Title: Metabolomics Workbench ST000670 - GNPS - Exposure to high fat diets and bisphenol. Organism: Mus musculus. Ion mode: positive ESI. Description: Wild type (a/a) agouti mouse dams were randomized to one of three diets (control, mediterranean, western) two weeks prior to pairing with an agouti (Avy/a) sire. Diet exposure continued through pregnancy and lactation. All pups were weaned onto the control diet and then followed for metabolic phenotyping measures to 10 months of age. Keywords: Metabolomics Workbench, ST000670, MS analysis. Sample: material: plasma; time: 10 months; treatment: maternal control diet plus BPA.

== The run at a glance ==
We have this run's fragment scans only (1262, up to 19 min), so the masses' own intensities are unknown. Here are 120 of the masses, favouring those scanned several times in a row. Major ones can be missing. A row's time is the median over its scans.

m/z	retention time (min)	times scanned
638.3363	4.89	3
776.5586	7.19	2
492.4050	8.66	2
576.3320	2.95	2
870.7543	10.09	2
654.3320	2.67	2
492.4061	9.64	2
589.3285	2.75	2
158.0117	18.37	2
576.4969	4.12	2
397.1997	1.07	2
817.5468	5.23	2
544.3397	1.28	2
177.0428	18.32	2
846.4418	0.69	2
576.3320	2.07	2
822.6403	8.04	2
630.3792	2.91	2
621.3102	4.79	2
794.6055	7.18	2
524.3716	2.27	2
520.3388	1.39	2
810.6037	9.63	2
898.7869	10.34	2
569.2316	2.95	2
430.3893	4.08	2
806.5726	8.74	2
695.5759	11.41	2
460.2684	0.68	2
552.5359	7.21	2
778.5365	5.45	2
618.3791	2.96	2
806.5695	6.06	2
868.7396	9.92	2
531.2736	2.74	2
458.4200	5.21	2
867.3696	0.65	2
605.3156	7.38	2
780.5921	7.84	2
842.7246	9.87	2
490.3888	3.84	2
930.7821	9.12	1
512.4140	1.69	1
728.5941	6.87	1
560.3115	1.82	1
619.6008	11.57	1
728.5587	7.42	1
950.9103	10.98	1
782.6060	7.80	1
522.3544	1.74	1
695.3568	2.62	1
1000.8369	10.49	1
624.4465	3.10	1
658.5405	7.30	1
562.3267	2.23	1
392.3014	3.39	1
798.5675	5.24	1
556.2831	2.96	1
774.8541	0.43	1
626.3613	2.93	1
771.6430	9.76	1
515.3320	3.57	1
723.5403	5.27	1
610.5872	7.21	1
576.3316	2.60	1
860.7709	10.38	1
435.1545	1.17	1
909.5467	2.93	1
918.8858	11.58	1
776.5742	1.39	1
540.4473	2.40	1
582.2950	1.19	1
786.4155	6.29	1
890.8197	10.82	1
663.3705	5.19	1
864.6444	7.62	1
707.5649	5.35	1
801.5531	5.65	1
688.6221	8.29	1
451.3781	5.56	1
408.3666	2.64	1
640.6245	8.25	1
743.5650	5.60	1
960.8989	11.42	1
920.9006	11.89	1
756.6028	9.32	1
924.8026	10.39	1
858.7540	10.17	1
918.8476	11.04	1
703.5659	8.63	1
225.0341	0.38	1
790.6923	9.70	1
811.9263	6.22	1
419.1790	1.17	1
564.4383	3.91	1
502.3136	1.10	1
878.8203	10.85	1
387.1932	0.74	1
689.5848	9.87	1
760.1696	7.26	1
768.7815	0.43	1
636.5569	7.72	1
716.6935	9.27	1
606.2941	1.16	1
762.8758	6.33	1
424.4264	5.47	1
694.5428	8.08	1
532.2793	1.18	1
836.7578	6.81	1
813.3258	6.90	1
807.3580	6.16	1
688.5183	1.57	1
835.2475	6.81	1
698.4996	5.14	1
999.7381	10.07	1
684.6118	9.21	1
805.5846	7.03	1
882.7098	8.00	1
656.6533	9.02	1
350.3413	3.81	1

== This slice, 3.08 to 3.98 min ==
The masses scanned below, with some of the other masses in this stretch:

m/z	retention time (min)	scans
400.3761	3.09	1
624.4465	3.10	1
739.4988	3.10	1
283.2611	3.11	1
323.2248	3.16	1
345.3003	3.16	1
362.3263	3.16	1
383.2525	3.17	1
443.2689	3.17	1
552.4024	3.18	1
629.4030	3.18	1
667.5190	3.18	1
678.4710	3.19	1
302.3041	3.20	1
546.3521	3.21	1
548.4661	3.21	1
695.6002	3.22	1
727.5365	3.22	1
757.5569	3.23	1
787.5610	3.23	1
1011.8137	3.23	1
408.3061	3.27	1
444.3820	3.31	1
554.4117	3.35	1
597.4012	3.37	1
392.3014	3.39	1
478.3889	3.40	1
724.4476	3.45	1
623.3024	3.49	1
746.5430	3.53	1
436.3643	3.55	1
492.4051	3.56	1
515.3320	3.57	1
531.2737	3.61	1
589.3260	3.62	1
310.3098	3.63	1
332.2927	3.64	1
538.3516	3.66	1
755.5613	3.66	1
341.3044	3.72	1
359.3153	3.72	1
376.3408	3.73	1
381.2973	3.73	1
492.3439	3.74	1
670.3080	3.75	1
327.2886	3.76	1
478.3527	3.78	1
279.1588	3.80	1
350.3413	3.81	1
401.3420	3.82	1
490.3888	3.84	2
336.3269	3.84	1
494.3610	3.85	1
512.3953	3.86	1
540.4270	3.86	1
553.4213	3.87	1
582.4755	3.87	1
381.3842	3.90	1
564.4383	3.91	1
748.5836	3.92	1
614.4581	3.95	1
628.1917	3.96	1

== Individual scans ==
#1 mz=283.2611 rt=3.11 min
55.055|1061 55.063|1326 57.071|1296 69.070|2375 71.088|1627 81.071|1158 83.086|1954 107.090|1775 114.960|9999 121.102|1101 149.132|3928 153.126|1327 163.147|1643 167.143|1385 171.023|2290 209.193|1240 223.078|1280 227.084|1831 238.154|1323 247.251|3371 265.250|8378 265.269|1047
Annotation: Best ion formula, uncertain: C18H35O2+. This scan alone may not settle the call.

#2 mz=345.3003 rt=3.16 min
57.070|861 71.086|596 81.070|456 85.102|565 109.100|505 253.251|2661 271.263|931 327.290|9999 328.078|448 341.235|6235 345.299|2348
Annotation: Tentatively the lipid MG 17:0 (C20H40O4, [M+H]+). Confidence 0.60.
Fragment ions:
  m/z 57.070 C4H9+
  m/z 71.086 C5H11+
  m/z 81.070 C6H9+
  m/z 85.102 C6H13+
  m/z 109.100 C8H13+
  m/z 253.251 C17H33O+ (C3H8O3 lost)
  m/z 271.263 C17H35O2+ (C3H6O2 lost)
  m/z 327.290 C20H39O3+ (H2O lost)
  m/z 345.299 C20H41O4+ precursor

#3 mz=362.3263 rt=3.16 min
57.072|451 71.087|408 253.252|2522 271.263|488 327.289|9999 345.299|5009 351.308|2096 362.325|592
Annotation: Appears at about the same time as scan 2, and the two masses fit one molecule, C20H40O4, as [M+H]+ there and [M+NH4]+ here. Probably MG 17:0, C20H40O4, as [M+NH4]+. Confidence 0.83.
Fragment ions:
  m/z 253.252 C17H33O+
  m/z 271.263 C17H35O2+ (C3H9NO2 lost)
  m/z 327.289 C20H39O3+ (H2O + NH3 lost)
  m/z 345.299 C20H41O4+ (NH3 lost)
  m/z 362.325 C20H44NO4+ precursor

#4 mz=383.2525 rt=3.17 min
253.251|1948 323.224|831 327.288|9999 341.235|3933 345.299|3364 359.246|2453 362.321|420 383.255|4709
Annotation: Best ion formula, uncertain: C25H36OP+. Possibly formed in the source. Much of the strong signal is not assigned to this ion.

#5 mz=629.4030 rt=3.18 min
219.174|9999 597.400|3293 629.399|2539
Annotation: C35H58NaO8+; most likely C35H58O8 as [M+Na]+. No structure assigned. This ion alone may not settle the call. Confidence 0.87.

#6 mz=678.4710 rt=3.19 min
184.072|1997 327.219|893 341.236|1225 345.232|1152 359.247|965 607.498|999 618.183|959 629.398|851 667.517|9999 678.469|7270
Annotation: Best ion formula, uncertain: C35H69NO9P+. This scan alone may not settle the call.

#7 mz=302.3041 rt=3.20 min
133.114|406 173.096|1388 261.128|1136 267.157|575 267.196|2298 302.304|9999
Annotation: Best ion formula, uncertain: C18H40NO2+. This scan alone may not settle the call.

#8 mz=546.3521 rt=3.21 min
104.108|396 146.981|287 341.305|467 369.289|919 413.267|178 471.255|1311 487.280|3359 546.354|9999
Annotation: Probably LPC 18:0, C26H54NO7P, as [M+Na]+. Confidence 0.73.
Fragment ions:
  m/z 104.108 C5H14NO+
  m/z 146.981 C2H5NaO4P+
  m/z 341.305 C21H41O3+
  m/z 487.280 C23H45NaO7P+ (C3H9N lost)
  m/z 546.354 C26H54NNaO7P+ precursor

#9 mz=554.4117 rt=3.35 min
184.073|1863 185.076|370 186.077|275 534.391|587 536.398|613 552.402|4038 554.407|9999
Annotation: Best ion formula, uncertain: C28H59NO7P+. What was isolated is the M+2 isotope of that ion. Confidence 0.65.

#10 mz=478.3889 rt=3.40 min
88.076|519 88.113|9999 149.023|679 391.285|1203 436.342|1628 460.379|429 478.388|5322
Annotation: Best ion formula, uncertain: C29H52NO4+. Confidence 0.83.
Fragment ions:
  m/z 88.076 C4H10NO+
  m/z 88.113 C5H14N+
  m/z 149.023 C8H5O3+
  m/z 391.285 C24H39O4+ (C5H13N lost)
  m/z 436.342 C26H46NO4+ (C3H6 lost)
  m/z 460.379 C29H50NO3+ (H2O lost)
  m/z 478.388 C29H52NO4+ precursor

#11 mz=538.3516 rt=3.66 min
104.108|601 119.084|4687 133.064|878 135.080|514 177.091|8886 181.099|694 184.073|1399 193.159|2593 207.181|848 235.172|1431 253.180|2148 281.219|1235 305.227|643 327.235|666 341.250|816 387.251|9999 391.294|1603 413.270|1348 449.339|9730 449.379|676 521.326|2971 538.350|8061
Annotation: Mass differences fit NH3 to 521.326. Small ions: 104.108 C5H14NO+.

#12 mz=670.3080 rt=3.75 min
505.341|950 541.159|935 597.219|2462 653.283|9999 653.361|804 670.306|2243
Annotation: Mass differences fit NH3 to 653.283. Ranked ion formulas (unconfirmed): C32H48NO14+, score 0.41.

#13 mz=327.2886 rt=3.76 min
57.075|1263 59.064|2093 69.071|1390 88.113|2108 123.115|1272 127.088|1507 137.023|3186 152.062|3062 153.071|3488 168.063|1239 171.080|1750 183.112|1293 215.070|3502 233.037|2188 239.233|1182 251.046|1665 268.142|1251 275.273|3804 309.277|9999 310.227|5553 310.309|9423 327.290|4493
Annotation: Best ion formula, uncertain: C20H39O3+. This spectrum alone may not be enough to confirm it.

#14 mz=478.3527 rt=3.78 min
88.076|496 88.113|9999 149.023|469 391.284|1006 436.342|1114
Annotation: Mass differences fit C2H2O to 436.342. Ranked ion formulas (unconfirmed): C28H48NO5+, score 0.81. Top candidate: [M+H]+ of C28H47NO5. Assuming C28H48NO5+: assigned ions: 436.342 C26H46NO4+, 391.284 C24H39O4+, 149.023 C8H5O3+, 88.113 C5H14N+, 88.076 C4H10NO+.

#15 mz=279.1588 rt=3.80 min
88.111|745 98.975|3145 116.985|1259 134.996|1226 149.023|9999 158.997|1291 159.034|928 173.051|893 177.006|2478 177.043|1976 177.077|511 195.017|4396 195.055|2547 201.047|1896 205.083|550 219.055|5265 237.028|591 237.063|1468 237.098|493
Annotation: The ion is C16H23O4+. Possibly formed in the source. Much of the strong signal is not assigned to this ion.

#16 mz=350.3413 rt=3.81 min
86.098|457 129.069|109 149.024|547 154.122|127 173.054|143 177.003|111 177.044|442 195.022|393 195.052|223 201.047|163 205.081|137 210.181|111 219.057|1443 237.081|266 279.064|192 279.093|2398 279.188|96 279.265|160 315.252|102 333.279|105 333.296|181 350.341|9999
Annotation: Best ion formula, uncertain: C23H44NO+. This spectrum alone may not be enough to confirm it.

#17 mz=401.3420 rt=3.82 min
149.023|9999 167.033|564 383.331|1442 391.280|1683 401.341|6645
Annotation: The ion is C27H45O2+. Much of the strong signal is not assigned to this ion.

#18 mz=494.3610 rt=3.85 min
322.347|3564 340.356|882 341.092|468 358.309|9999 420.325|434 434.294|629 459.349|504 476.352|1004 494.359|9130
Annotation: Tentatively the lipid LPE O-20:1 (C25H52NO6P, [M+H]+). This scan alone may not settle the call. Confidence 0.69.
Fragment ions:
  m/z 322.347 C22H44N+ (C3H9O6P lost)
  m/z 340.356 C22H46NO+ (C3H7O5P lost)
  m/z 358.309 C24H40NO+
  m/z 420.325 C22H47NO4P+ (C3H6O2 lost)
  m/z 476.352 C25H51NO5P+ (H2O lost)
  m/z 494.359 C25H53NO6P+ precursor

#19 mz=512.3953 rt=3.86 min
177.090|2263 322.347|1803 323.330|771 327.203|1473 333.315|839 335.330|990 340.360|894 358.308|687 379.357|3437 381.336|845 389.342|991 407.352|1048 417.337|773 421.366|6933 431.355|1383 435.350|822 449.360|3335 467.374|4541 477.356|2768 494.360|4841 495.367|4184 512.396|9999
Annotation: The ion is C29H54NO6+. Confidence 0.94.
Fragment ions:
  m/z 177.090 C11H13O2+
  m/z 322.347 C22H44N+ (C7H10O6 lost)
  m/z 323.330 C22H43O+ (C7H11NO5 lost)
  m/z 333.315 C23H41O+ (C6H13NO5 lost)
  m/z 335.330 C23H43O+ (C6H11NO5 lost)
  m/z 340.360 C22H46NO+ (C7H8O5 lost)
  m/z 379.357 C25H47O2+ (C4H7NO4 lost)
  m/z 381.336 C24H45O3+ (C5H9NO3 lost)
  m/z 389.342 C26H45O2+ (C3H9NO4 lost)
  m/z 407.352 C26H47O3+ (C3H7NO3 lost)
  m/z 417.337 C27H45O3+
  m/z 421.366 C27H49O3+ (C2H5NO3 lost)
  m/z 431.355 C28H47O3+
  m/z 435.350 C27H47O4+ (C2H7NO2 lost)
  m/z 449.360 C28H49O4+ (CH5NO2 lost)
  m/z 467.374 C28H51O5+ (CH3NO lost)
  m/z 477.356 C29H49O5+ (H2O + NH3 lost)
  m/z 495.367 C29H51O6+ (NH3 lost)
  m/z 512.396 C29H54NO6+ precursor

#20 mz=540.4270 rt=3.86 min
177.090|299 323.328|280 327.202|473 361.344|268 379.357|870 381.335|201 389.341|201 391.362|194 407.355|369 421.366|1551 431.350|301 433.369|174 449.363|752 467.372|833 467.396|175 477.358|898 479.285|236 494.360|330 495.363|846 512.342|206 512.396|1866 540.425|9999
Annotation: Mass differences fit C2H4 to 512.396, C3H9NO2 to 449.363. Ranked ion formulas (unconfirmed): C31H58NO6+, score 0.74. Assuming C31H58NO6+: fragment formulas: 512.396 C29H54NO6+, 477.358 C29H49O5+, 467.372 C28H51O5+, 449.363 C28H49O4+, 433.369 C28H49O3+, 431.350 C28H47O3+, 421.366 C27H49O3+, 389.341 C26H45O2+, 381.335 C24H45O3+, 379.357 C25H47O2+, 177.090 C11H13O2+.

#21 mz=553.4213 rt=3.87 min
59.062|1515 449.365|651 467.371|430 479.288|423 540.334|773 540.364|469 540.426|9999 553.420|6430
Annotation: Best ion formula, uncertain: C31H57N2O6+. This ion alone may not settle the call. Much of the strong signal is not assigned to this ion.

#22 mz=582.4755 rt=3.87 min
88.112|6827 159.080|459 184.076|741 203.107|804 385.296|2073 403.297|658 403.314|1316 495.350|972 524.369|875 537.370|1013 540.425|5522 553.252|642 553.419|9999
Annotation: Mass differences fit C3H6 to 540.425. Small ions: 88.112 C5H14N+.

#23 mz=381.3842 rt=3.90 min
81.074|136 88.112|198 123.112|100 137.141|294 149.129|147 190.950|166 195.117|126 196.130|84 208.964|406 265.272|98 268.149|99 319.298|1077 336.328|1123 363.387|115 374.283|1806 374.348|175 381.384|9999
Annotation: The ion is C24H49N2O+. This scan alone may not settle the call.

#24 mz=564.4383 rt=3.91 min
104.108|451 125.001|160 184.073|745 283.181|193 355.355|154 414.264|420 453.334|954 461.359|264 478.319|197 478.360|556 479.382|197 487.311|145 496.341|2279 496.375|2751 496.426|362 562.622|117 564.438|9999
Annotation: C30H63NO6P+; most likely C30H62NO6P as [M+H]+. No structure assigned. Confidence 0.73.
Fragment ions:
  m/z 104.108 C5H14NO+
  m/z 125.001 C2H6O4P+
  m/z 184.073 C5H15NO4P+
  m/z 355.355 C23H47O2+
  m/z 453.334 C23H50O6P+ (C7H13N lost)
  m/z 479.382 C26H56O5P+ (C4H7NO lost)
  m/z 496.375 C25H55NO6P+ (C5H8 lost)
  m/z 564.438 C30H63NO6P+ precursor
Candidates, with the chance of each:
  CCCCCCCCC=CCCCCCCCCCCCOCC(COP(=O)([O-])OCC[N+](C)(C)C)OC as [M+H]+, p=0.13
  CCC=CCCOC(COCCCCCCCCCCCCCCCC)COP(=O)(O)OCC[N+](C)(C)C as [M+H]+, p=0.04
  none of these, p=0.83

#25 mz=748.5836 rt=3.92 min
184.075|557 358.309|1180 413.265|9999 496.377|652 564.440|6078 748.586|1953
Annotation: Ranked ion formulas (unconfirmed): C41H83NO8P+, score 0.73. Top candidate: [M+H]+ of C41H82NO8P. Assuming C41H83NO8P+: assigned product ions: 564.440 C30H63NO6P+, 496.377 C25H55NO6P+, 413.265 C19H42O7P+, 358.309 C24H40NO+.

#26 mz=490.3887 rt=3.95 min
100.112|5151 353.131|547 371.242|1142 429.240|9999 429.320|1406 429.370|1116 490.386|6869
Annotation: Best ion formula, uncertain: C30H52NO4+. This scan alone may not settle the call.

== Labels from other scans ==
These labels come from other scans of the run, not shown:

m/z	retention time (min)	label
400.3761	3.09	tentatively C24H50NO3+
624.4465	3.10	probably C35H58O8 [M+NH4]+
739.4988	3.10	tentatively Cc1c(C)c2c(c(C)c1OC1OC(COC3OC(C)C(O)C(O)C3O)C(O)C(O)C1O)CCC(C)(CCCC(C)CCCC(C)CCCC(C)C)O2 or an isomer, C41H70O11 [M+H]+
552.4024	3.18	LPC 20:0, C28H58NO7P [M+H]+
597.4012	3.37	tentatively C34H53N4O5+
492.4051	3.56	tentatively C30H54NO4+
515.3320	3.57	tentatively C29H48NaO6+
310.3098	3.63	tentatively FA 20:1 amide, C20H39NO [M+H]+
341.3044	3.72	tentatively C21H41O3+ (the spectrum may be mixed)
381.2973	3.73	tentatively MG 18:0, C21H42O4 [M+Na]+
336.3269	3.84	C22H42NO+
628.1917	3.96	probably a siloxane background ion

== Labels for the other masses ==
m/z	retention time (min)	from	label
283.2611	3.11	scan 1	tentatively C18H35O2+
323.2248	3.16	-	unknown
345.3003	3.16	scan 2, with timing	probably [M+H]+ of the molecule that gives 362.3263 (likely MG 17:0)
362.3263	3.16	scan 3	likely MG 17:0, C20H40O4 [M+NH4]+
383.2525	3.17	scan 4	tentatively C25H36OP+ (the spectrum may be mixed)
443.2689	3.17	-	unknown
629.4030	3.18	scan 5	probably C35H58O8 [M+Na]+
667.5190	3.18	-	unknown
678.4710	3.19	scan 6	tentatively C35H69NO9P+
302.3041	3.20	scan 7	tentatively C18H40NO2+
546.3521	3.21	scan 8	likely LPC 18:0, C26H54NO7P [M+Na]+
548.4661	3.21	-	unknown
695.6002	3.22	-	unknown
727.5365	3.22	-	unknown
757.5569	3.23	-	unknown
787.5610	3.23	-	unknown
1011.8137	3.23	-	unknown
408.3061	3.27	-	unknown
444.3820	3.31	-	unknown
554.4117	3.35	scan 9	perhaps an isotope peak of C28H59NO7P+
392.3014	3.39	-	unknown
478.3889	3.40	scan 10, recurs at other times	tentatively C29H52NO4+ (perhaps background, or a peak's tail)
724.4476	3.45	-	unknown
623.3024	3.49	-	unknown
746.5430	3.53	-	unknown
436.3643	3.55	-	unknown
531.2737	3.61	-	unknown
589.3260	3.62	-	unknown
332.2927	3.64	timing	probably [M+Na]+ of the molecule that gives 310.3098 (tentatively FA 20:1 amide)
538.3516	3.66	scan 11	unknown
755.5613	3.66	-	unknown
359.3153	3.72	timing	probably [M+H]+ of the molecule that gives 381.2973 (tentatively MG 18:0)
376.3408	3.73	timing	probably [M+NH4]+ of the molecule that gives 381.2973 (tentatively MG 18:0)
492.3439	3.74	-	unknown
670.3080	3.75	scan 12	unknown
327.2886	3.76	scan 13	tentatively C20H39O3+
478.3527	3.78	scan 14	unknown
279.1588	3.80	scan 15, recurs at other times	probably C16H23O4+ (the spectrum may be mixed) (perhaps background, or a peak's tail)
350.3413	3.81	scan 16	tentatively C23H44NO+
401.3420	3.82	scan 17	probably C27H45O2+ (the spectrum may be mixed)
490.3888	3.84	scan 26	tentatively C30H52NO4+
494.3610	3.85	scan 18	tentatively LPE O-20:1, C25H52NO6P [M+H]+
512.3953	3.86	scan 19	C29H54NO6+
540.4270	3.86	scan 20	unknown
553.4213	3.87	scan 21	tentatively C31H57N2O6+ (the spectrum may be mixed)
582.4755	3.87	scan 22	unknown
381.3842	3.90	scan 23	probably C24H49N2O+
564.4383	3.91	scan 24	probably C30H62NO6P [M+H]+
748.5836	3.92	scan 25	unknown
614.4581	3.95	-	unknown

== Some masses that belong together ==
- At 3.16 min, 2 masses probably come from one molecule, likely MG 17:0 (C20H40O4): 362.3263 [M+NH4]+ and 345.3003 [M+H]+.
- At 3.63 min, 2 masses probably come from one molecule, tentatively FA 20:1 amide (C20H39NO): 310.3098 [M+H]+ and 332.2927 [M+Na]+.
- At 3.73 min, 3 masses probably come from one molecule, tentatively MG 18:0 (C21H42O4): 381.2973 [M+Na]+, 359.3153 [M+H]+ and 376.3408 [M+NH4]+.